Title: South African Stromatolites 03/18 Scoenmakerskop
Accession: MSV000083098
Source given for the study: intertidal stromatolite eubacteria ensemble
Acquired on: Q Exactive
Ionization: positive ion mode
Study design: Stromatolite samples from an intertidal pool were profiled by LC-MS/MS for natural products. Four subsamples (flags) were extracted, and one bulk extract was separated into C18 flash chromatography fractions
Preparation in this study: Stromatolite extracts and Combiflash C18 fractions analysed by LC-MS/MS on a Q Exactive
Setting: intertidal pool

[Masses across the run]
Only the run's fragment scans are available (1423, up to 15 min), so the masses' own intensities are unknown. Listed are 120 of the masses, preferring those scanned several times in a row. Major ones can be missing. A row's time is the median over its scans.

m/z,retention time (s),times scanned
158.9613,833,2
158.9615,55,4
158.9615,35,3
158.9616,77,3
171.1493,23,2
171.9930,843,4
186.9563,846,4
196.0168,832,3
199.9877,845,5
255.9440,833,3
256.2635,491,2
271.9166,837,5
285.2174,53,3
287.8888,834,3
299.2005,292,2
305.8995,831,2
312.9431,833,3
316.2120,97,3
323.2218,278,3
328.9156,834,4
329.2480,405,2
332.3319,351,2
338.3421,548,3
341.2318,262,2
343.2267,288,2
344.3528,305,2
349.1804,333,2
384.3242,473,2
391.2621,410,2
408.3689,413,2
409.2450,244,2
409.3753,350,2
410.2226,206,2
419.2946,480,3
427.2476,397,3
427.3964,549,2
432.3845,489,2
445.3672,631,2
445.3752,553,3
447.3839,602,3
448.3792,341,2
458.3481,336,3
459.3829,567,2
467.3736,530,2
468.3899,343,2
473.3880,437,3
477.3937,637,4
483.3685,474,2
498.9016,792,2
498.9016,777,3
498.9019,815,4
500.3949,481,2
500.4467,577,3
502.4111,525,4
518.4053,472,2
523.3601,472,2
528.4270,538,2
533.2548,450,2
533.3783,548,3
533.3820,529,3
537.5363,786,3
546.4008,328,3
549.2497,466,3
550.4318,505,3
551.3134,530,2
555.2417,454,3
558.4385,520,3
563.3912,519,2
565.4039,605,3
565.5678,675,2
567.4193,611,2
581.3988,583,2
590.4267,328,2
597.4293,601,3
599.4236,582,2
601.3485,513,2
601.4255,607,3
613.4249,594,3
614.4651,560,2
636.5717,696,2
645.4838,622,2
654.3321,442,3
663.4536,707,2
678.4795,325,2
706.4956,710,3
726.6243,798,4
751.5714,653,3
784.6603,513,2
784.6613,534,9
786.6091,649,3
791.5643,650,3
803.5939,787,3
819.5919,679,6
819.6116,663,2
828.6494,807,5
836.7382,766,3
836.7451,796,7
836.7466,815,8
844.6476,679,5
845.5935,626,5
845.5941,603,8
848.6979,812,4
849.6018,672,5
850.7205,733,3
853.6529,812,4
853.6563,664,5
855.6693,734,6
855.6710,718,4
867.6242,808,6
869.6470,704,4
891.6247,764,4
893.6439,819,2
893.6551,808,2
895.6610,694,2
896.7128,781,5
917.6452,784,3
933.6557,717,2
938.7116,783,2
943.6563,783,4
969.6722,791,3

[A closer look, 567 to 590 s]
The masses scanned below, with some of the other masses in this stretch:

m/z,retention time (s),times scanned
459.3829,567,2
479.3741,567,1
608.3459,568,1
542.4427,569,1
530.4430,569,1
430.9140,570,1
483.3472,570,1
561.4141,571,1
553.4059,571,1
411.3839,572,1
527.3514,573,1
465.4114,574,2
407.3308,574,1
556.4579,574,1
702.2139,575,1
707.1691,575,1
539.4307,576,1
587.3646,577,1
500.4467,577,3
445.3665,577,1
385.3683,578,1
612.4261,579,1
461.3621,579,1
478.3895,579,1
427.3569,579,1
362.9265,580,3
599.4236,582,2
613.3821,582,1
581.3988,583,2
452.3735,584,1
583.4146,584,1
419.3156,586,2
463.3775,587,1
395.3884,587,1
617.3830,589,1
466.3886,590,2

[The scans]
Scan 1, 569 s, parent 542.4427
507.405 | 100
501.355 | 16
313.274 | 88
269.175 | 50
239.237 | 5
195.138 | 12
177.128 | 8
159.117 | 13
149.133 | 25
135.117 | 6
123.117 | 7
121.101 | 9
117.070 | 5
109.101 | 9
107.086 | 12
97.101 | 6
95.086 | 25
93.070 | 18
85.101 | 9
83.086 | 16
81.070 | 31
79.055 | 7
Ion formula probably C31H60NO6+.
Annotated peaks:
  79.055 = C6H7+
  81.070 = C6H9+
  83.086 = C6H11+
  85.101 = C6H13+
  93.070 = C7H9+
  95.086 = C7H11+
  97.101 = C7H13+
  107.086 = C8H11+
  109.101 = C8H13+
  117.070 = C9H9+
  121.101 = C9H13+
  123.117 = C9H15+
  135.117 = C10H15+
  149.133 = C11H17+
  159.117 = C12H15+
  177.128 = C12H17O+
  195.138 = C12H19O2+
  239.237 = C16H31O+
  269.175 = C15H25O4+
  313.274 = C19H37O3+
  507.405 = C31H55O5+ loss of H2O + NH3

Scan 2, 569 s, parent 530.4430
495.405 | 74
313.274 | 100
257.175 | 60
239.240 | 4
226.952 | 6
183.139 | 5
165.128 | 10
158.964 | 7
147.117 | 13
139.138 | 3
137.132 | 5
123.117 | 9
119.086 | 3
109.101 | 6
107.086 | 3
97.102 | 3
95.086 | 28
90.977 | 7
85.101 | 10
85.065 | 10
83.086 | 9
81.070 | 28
Ion formula probably C30H60NO6+.
Annotated peaks:
  81.070 = C6H9+
  83.086 = C6H11+
  85.065 = C5H9O+
  85.101 = C6H13+
  95.086 = C7H11+
  109.101 = C8H13+
  123.117 = C9H15+
  137.132 = C10H17+
  147.117 = C11H15+
  165.128 = C11H17O+
  183.139 = C11H19O2+
  257.175 = C14H25O4+
  313.274 = C19H37O3+
  495.405 = C30H55O5+ loss of H2O + NH3

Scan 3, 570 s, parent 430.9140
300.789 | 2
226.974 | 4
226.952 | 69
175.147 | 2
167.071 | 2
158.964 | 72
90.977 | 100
Likely salt cluster ion.

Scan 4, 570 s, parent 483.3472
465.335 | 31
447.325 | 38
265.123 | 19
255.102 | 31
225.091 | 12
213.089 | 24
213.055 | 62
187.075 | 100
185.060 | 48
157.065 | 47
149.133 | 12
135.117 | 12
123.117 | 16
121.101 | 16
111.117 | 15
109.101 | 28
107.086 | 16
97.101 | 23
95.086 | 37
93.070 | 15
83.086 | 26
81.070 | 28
The ion is C31H47O4+. Likely class: Prenol lipids.
Annotated peaks:
  81.070 = C6H9+
  83.086 = C6H11+
  93.070 = C7H9+
  95.086 = C7H11+
  97.101 = C7H13+
  107.086 = C8H11+
  109.101 = C8H13+
  111.117 = C8H15+
  121.101 = C9H13+
  123.117 = C9H15+
  135.117 = C10H15+
  149.133 = C11H17+
  157.065 = C11H9O+
  185.060 = C12H9O2+
  187.075 = C12H11O2+
  213.055 = C13H9O3+
  225.091 = C15H13O2+
  255.102 = C16H15O3+
  265.123 = C18H17O2+
  447.325 = C31H43O2+ loss of 2 H2O
  465.335 = C31H45O3+ loss of H2O

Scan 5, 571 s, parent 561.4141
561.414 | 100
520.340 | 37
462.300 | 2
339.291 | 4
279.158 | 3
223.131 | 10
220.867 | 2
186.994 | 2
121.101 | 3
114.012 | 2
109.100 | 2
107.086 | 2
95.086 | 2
Ion formula probably C32H58NaO6+. This ion alone may not settle the call.

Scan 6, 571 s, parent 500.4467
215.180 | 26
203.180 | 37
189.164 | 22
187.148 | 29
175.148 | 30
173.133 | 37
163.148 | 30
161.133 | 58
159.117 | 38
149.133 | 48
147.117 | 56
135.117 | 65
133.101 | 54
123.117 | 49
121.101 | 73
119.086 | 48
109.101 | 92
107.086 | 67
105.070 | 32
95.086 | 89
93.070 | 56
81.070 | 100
C33H58NO2+; most likely C33H54O2 as [M+NH4]+. No structure assigned. Likely class: Prenol lipids.
Annotated peaks:
  81.070 = C6H9+
  93.070 = C7H9+
  95.086 = C7H11+
  105.070 = C8H9+
  107.086 = C8H11+
  109.101 = C8H13+
  119.086 = C9H11+
  121.101 = C9H13+
  123.117 = C9H15+
  133.101 = C10H13+
  135.117 = C10H15+
  147.117 = C11H15+
  149.133 = C11H17+
  159.117 = C12H15+
  161.133 = C12H17+
  163.148 = C12H19+
  173.133 = C13H17+
  175.148 = C13H19+
  187.148 = C14H19+
  189.164 = C14H21+
  203.180 = C15H23+
  215.180 = C16H23+

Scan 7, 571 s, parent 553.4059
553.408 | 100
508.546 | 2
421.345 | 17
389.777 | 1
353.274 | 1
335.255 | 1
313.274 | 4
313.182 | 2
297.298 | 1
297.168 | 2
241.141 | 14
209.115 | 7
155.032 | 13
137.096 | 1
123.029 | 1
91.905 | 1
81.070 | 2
Low-mass fragments fit 81.070 C6H9+. Formula candidates: C30H58NaO7+, score 0.18. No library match.

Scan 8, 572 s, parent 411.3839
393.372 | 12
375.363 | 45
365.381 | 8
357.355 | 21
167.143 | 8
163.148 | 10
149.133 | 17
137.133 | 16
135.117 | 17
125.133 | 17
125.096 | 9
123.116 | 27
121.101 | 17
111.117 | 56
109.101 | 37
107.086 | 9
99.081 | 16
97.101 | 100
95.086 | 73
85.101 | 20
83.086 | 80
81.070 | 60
The ion is C26H51O3+.
Annotated peaks:
  81.070 = C6H9+
  83.086 = C6H11+
  85.101 = C6H13+
  95.086 = C7H11+
  97.101 = C7H13+
  99.081 = C6H11O+
  107.086 = C8H11+
  109.101 = C8H13+
  111.117 = C8H15+
  121.101 = C9H13+
  123.116 = C9H15+
  125.096 = C8H13O+
  125.133 = C9H17+
  135.117 = C10H15+
  137.133 = C10H17+
  149.133 = C11H17+
  163.148 = C12H19+
  167.143 = C11H19O+
  375.363 = C26H47O+ loss of 2 H2O
  393.372 = C26H49O2+ loss of H2O

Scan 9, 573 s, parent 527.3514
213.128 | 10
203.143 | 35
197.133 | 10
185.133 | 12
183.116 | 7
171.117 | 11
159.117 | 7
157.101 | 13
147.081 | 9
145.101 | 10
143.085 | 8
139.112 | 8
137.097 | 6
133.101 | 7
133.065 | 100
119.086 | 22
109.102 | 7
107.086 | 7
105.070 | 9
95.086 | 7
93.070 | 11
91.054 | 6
Formula candidates: C36H47O3+, score 0.60. If right, neutral C36H46O3, [M+H]+. If C36H47O3+: fragment formulas: 213.128 C15H17O+, 203.143 C14H19O+, 197.133 C15H17+, 185.133 C14H17+, 171.117 C13H15+, 159.117 C12H15+, 157.101 C12H13+, 147.081 C10H11O+, 145.101 C11H13+, 143.085 C11H11+, 139.112 C9H15O+, 137.097 C9H13O+, 133.101 C10H13+, 133.065 C9H9O+, 119.086 C9H11+, 109.102 C8H13+, 107.086 C8H11+, 105.070 C8H9+, 95.086 C7H11+, 93.070 C7H9+, 91.054 C7H7+. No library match.

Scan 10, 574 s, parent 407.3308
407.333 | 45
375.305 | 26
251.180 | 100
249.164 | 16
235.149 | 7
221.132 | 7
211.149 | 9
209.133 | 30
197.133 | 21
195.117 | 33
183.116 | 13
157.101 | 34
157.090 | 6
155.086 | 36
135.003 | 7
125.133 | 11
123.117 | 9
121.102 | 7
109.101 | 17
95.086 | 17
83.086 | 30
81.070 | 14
The ion is C29H43O+.
Structure candidates for C29H46O3 [M+H-2H2O]+, most likely first:
  COC1C=C2C(=CCC3(C)C2CCC3C(C)C=CC(C)C(C)C)C2(C)CCC(O)CC12O (0.23)
  COC1C2=C3CCC(C(C)C=CC(C)C(C)C)C3(C)CCC2C2(C)CCC(O)CC23OC13 (0.04)
  something else (0.73)
Annotated peaks:
  81.070 = C6H9+
  83.086 = C6H11+
  95.086 = C7H11+
  109.101 = C8H13+
  121.102 = C9H13+
  123.117 = C9H15+
  125.133 = C9H17+
  155.086 = C12H11+
  157.101 = C12H13+
  183.116 = C14H15+
  195.117 = C15H15+
  197.133 = C15H17+
  209.133 = C16H17+ loss of C13H26O
  211.149 = C16H19+ loss of C13H24O
  221.132 = C17H17+ loss of C12H26O
  235.149 = C18H19+ loss of C11H24O
  249.164 = C19H21+ loss of C10H22O
  251.180 = C19H23+ loss of C10H20O
  375.305 = C28H39+ loss of CH4O
  407.333 = C29H43O+ precursor

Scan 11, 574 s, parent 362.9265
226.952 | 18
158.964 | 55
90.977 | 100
Likely salt cluster ion.

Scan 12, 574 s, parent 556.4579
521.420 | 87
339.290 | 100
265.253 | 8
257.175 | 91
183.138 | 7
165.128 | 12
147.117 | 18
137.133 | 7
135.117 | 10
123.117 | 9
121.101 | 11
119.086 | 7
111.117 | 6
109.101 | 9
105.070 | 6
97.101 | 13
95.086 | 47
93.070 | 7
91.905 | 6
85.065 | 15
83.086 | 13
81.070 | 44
Ion formula probably C32H62NO6+.
Annotated peaks:
  81.070 = C6H9+
  83.086 = C6H11+
  85.065 = C5H9O+
  93.070 = C7H9+
  95.086 = C7H11+
  97.101 = C7H13+
  105.070 = C8H9+
  109.101 = C8H13+
  111.117 = C8H15+
  119.086 = C9H11+
  121.101 = C9H13+
  123.117 = C9H15+
  135.117 = C10H15+
  137.133 = C10H17+
  147.117 = C11H15+
  165.128 = C11H17O+
  183.138 = C11H19O2+
  257.175 = C14H25O4+
  265.253 = C18H33O+
  339.290 = C21H39O3+
  521.420 = C32H57O5+ loss of H2O + NH3

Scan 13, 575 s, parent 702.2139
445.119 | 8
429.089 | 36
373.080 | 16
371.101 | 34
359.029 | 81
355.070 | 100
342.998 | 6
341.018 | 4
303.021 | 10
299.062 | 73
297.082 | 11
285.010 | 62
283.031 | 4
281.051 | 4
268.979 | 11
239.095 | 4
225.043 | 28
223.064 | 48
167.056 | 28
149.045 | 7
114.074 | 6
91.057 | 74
Likely siloxane background ion.

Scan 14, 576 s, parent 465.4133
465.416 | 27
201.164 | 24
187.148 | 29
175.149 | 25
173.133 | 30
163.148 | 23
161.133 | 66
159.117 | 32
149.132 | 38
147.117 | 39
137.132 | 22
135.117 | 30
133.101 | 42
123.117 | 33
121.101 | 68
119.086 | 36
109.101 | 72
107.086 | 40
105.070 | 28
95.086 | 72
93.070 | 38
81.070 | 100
Appears at about the same time as scan 6, and the two masses fit one molecule, C33H54O2, as [M+NH4]+ there and [M+H-H2O]+ here. Going by this scan only: Formula candidates: C30H57OS+, score 0.73. If C30H57OS+: fragment formulas: 201.164 C15H21+, 187.148 C14H19+, 175.149 C13H19+, 173.133 C13H17+, 163.148 C12H19+, 161.133 C12H17+, 159.117 C12H15+, 149.132 C11H17+, 147.117 C11H15+, 137.132 C10H17+, 135.117 C10H15+, 133.101 C10H13+, 123.117 C9H15+, 121.101 C9H13+, 119.086 C9H11+, 109.101 C8H13+, 107.086 C8H11+, 105.070 C8H9+, 95.086 C7H11+, 93.070 C7H9+, 81.070 C6H9+. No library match.

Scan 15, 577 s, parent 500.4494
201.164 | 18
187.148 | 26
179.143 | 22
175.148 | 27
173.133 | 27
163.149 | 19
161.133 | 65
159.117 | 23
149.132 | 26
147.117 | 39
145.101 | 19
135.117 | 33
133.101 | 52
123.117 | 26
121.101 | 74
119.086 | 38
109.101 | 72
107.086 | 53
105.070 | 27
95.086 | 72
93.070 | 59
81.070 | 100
C33H58NO2+; most likely C33H54O2 as [M+NH4]+. No structure assigned. Likely class: Prenol lipids.
Annotated peaks:
  81.070 = C6H9+
  93.070 = C7H9+
  95.086 = C7H11+
  105.070 = C8H9+
  107.086 = C8H11+
  109.101 = C8H13+
  119.086 = C9H11+
  121.101 = C9H13+
  123.117 = C9H15+
  133.101 = C10H13+
  135.117 = C10H15+
  145.101 = C11H13+
  147.117 = C11H15+
  149.132 = C11H17+
  159.117 = C12H15+
  161.133 = C12H17+
  163.149 = C12H19+
  173.133 = C13H17+
  175.148 = C13H19+
  179.143 = C12H19O+
  187.148 = C14H19+
  201.164 = C15H21+

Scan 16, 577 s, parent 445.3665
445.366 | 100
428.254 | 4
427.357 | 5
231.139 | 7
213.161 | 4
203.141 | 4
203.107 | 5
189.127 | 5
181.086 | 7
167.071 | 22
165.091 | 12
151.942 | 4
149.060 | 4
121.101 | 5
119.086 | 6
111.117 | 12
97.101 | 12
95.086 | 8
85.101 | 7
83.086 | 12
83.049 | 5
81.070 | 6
Ion formula probably C29H49O3+. This scan alone may not settle the call.
Structure candidates for C29H48O3 [M+H]+, most likely first:
  CC(=O)Oc1cc(C)c2c(c1)CCC(C)(CCCC(C)CCCC(C)CCCC(C)C)O2 (0.11)
  Cc1c(C)c2c(c(C=O)c1O)CCC(C)(CCCC(C)CCCC(C)CCCC(C)C)O2 (0.05)
  CC(=CCC1=C(C)C(=O)C2(C)OC2(C)C1=O)CCCC(C)CCCC(C)CCCC(C)C (0.03)
  something else (0.81)
Annotated peaks:
  81.070 = C6H9+
  83.049 = C5H7O+
  83.086 = C6H11+
  85.101 = C6H13+
  95.086 = C7H11+
  97.101 = C7H13+
  111.117 = C8H15+
  119.086 = C9H11+
  121.101 = C9H13+
  149.060 = C9H9O2+
  165.091 = C10H13O2+
  167.071 = C9H11O3+
  181.086 = C10H13O3+
  189.127 = C13H17O+
  203.107 = C13H15O2+
  231.139 = C15H19O2+
  427.357 = C29H47O2+ loss of H2O
  445.366 = C29H49O3+ precursor

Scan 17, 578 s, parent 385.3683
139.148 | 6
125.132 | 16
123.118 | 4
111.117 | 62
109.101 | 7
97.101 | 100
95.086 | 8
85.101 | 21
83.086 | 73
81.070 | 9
C24H49O3+; most likely C24H48O3 as [M+H]+. No structure assigned.
Annotated peaks:
  81.070 = C6H9+
  83.086 = C6H11+
  85.101 = C6H13+
  95.086 = C7H11+
  97.101 = C7H13+
  109.101 = C8H13+
  111.117 = C8H15+
  123.118 = C9H15+
  125.132 = C9H17+
  139.148 = C10H19+

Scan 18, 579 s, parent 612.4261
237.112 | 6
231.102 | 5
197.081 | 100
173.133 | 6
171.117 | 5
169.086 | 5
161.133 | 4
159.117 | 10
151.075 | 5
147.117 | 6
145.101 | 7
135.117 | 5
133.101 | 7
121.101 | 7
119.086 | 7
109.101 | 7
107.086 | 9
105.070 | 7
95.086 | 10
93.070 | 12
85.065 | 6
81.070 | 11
Ion formula probably C37H58NO6+.
Annotated peaks:
  81.070 = C6H9+
  85.065 = C5H9O+
  93.070 = C7H9+
  95.086 = C7H11+
  105.070 = C8H9+
  107.086 = C8H11+
  109.101 = C8H13+
  119.086 = C9H11+
  121.101 = C9H13+
  133.101 = C10H13+
  135.117 = C10H15+
  145.101 = C11H13+
  147.117 = C11H15+
  151.075 = C9H11O2+
  159.117 = C12H15+
  161.133 = C12H17+
  169.086 = C9H13O3+
  171.117 = C13H15+
  173.133 = C13H17+
  197.081 = C10H13O4+
  231.102 = C14H15O3+
  237.112 = C13H17O4+

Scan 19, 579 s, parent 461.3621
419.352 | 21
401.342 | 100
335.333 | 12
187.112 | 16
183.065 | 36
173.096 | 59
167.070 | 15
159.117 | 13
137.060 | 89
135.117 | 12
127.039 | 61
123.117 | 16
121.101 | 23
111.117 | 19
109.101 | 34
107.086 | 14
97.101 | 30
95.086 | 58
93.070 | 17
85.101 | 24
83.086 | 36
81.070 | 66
The ion is C29H49O4+.
Annotated peaks:
  81.070 = C6H9+
  83.086 = C6H11+
  85.101 = C6H13+
  93.070 = C7H9+
  95.086 = C7H11+
  97.101 = C7H13+
  107.086 = C8H11+
  109.101 = C8H13+
  111.117 = C8H15+
  121.101 = C9H13+
  123.117 = C9H15+
  127.039 = C6H7O3+
  135.117 = C10H15+
  137.060 = C8H9O2+
  159.117 = C12H15+
  167.070 = C9H11O3+
  173.096 = C12H13O+
  183.065 = C9H11O4+
  187.112 = C13H15O+
  335.333 = C23H43O+ loss of C6H6O3
  401.342 = C27H45O2+ loss of C2H4O2
  419.352 = C27H47O3+ loss of C2H2O

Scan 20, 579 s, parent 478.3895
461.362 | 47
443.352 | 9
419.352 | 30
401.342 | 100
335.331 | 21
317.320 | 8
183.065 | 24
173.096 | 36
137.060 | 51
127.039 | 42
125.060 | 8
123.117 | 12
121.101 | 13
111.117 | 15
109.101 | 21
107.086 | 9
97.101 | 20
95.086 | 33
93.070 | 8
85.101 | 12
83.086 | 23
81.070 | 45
The ion is C29H52NO4+.
Annotated peaks:
  81.070 = C6H9+
  83.086 = C6H11+
  85.101 = C6H13+
  93.070 = C7H9+
  95.086 = C7H11+
  97.101 = C7H13+
  107.086 = C8H11+
  109.101 = C8H13+
  111.117 = C8H15+
  121.101 = C9H13+
  123.117 = C9H15+
  125.060 = C7H9O2+
  127.039 = C6H7O3+
  137.060 = C8H9O2+
  173.096 = C12H13O+
  183.065 = C9H11O4+
  317.320 = C23H41+ loss of C6H11NO4
  335.331 = C23H43O+ loss of C6H9NO3
  401.342 = C27H45O2+ loss of C2H7NO2
  419.352 = C27H47O3+ loss of C2H5NO
  443.352 = C29H47O3+ loss of H2O + NH3
  461.362 = C29H49O4+ loss of NH3

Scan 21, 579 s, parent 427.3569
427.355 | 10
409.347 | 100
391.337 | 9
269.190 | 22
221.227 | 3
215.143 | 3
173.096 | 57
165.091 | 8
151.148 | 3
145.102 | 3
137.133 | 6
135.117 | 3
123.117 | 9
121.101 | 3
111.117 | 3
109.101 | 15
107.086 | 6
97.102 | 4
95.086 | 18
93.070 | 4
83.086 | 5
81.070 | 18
The ion is C29H47O2+. Likely class: Steroids and steroid derivatives.
Annotated peaks:
  81.070 = C6H9+
  83.086 = C6H11+
  95.086 = C7H11+
  107.086 = C8H11+
  109.101 = C8H13+
  123.117 = C9H15+
  137.133 = C10H17+
  165.091 = C10H13O2+
  173.096 = C12H13O+
  269.190 = C19H25O+ loss of C10H22O
  391.337 = C29H43+ loss of 2 H2O
  409.347 = C29H45O+ loss of H2O
  427.355 = C29H47O2+ precursor

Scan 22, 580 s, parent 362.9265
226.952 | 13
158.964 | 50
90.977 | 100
Likely salt cluster ion.

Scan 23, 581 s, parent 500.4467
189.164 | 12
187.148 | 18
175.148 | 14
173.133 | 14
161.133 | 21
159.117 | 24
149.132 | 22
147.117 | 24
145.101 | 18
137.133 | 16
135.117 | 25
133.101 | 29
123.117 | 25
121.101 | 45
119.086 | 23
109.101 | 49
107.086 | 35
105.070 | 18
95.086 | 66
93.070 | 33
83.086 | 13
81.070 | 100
C33H58NO2+; most likely C33H54O2 as [M+NH4]+. No structure assigned. Likely class: Prenol lipids.
Annotated peaks:
  81.070 = C6H9+
  83.086 = C6H11+
  93.070 = C7H9+
  95.086 = C7H11+
  105.070 = C8H9+
  107.086 = C8H11+
  109.101 = C8H13+
  119.086 = C9H11+
  121.101 = C9H13+
  123.117 = C9H15+
  133.101 = C10H13+
  135.117 = C10H15+
  137.133 = C10H17+
  145.101 = C11H13+
  147.117 = C11H15+
  149.132 = C11H17+
  159.117 = C12H15+
  161.133 = C12H17+
  173.133 = C13H17+
  175.148 = C13H19+
  187.148 = C14H19+
  189.164 = C14H21+

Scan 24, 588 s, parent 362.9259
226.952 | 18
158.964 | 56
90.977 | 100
Likely salt cluster ion.

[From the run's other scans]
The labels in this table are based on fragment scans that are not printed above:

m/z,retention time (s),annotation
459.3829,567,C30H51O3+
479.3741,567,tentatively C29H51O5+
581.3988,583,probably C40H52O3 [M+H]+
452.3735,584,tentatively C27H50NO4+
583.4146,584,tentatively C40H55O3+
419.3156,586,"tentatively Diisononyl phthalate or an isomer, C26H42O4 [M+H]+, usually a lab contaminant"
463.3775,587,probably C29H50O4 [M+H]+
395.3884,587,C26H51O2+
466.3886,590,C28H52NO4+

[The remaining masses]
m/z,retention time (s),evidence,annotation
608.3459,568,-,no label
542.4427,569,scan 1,tentatively C31H60NO6+
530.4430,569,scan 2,tentatively C30H60NO6+
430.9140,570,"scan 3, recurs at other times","probably a salt cluster ion (perhaps background, or a peak's tail)"
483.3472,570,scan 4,C31H47O4+
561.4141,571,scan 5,tentatively C32H58NaO6+
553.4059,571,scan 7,no label
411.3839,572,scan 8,C26H51O3+
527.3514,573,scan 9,no label
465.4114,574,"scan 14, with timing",probably [M+H-H2O]+ of the molecule that gives 500.4467 (C33H54O2)
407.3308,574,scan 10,C29H43O+
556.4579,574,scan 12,tentatively C32H62NO6+
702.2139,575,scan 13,probably a siloxane background ion
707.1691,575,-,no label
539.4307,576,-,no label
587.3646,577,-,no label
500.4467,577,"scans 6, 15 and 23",probably C33H54O2 [M+NH4]+
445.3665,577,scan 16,tentatively C29H49O3+
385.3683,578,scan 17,probably C24H48O3 [M+H]+
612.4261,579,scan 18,tentatively C37H58NO6+
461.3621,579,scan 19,C29H49O4+
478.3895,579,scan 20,C29H52NO4+
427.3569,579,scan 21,C29H47O2+
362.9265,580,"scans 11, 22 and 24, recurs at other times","probably a salt cluster ion (perhaps background, or a peak's tail)"
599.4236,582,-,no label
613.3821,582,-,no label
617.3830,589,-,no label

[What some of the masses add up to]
- At 577 s, 2 masses probably come from one molecule, C33H54O2: 500.4467 [M+NH4]+ and 465.4114 [M+H-H2O]+.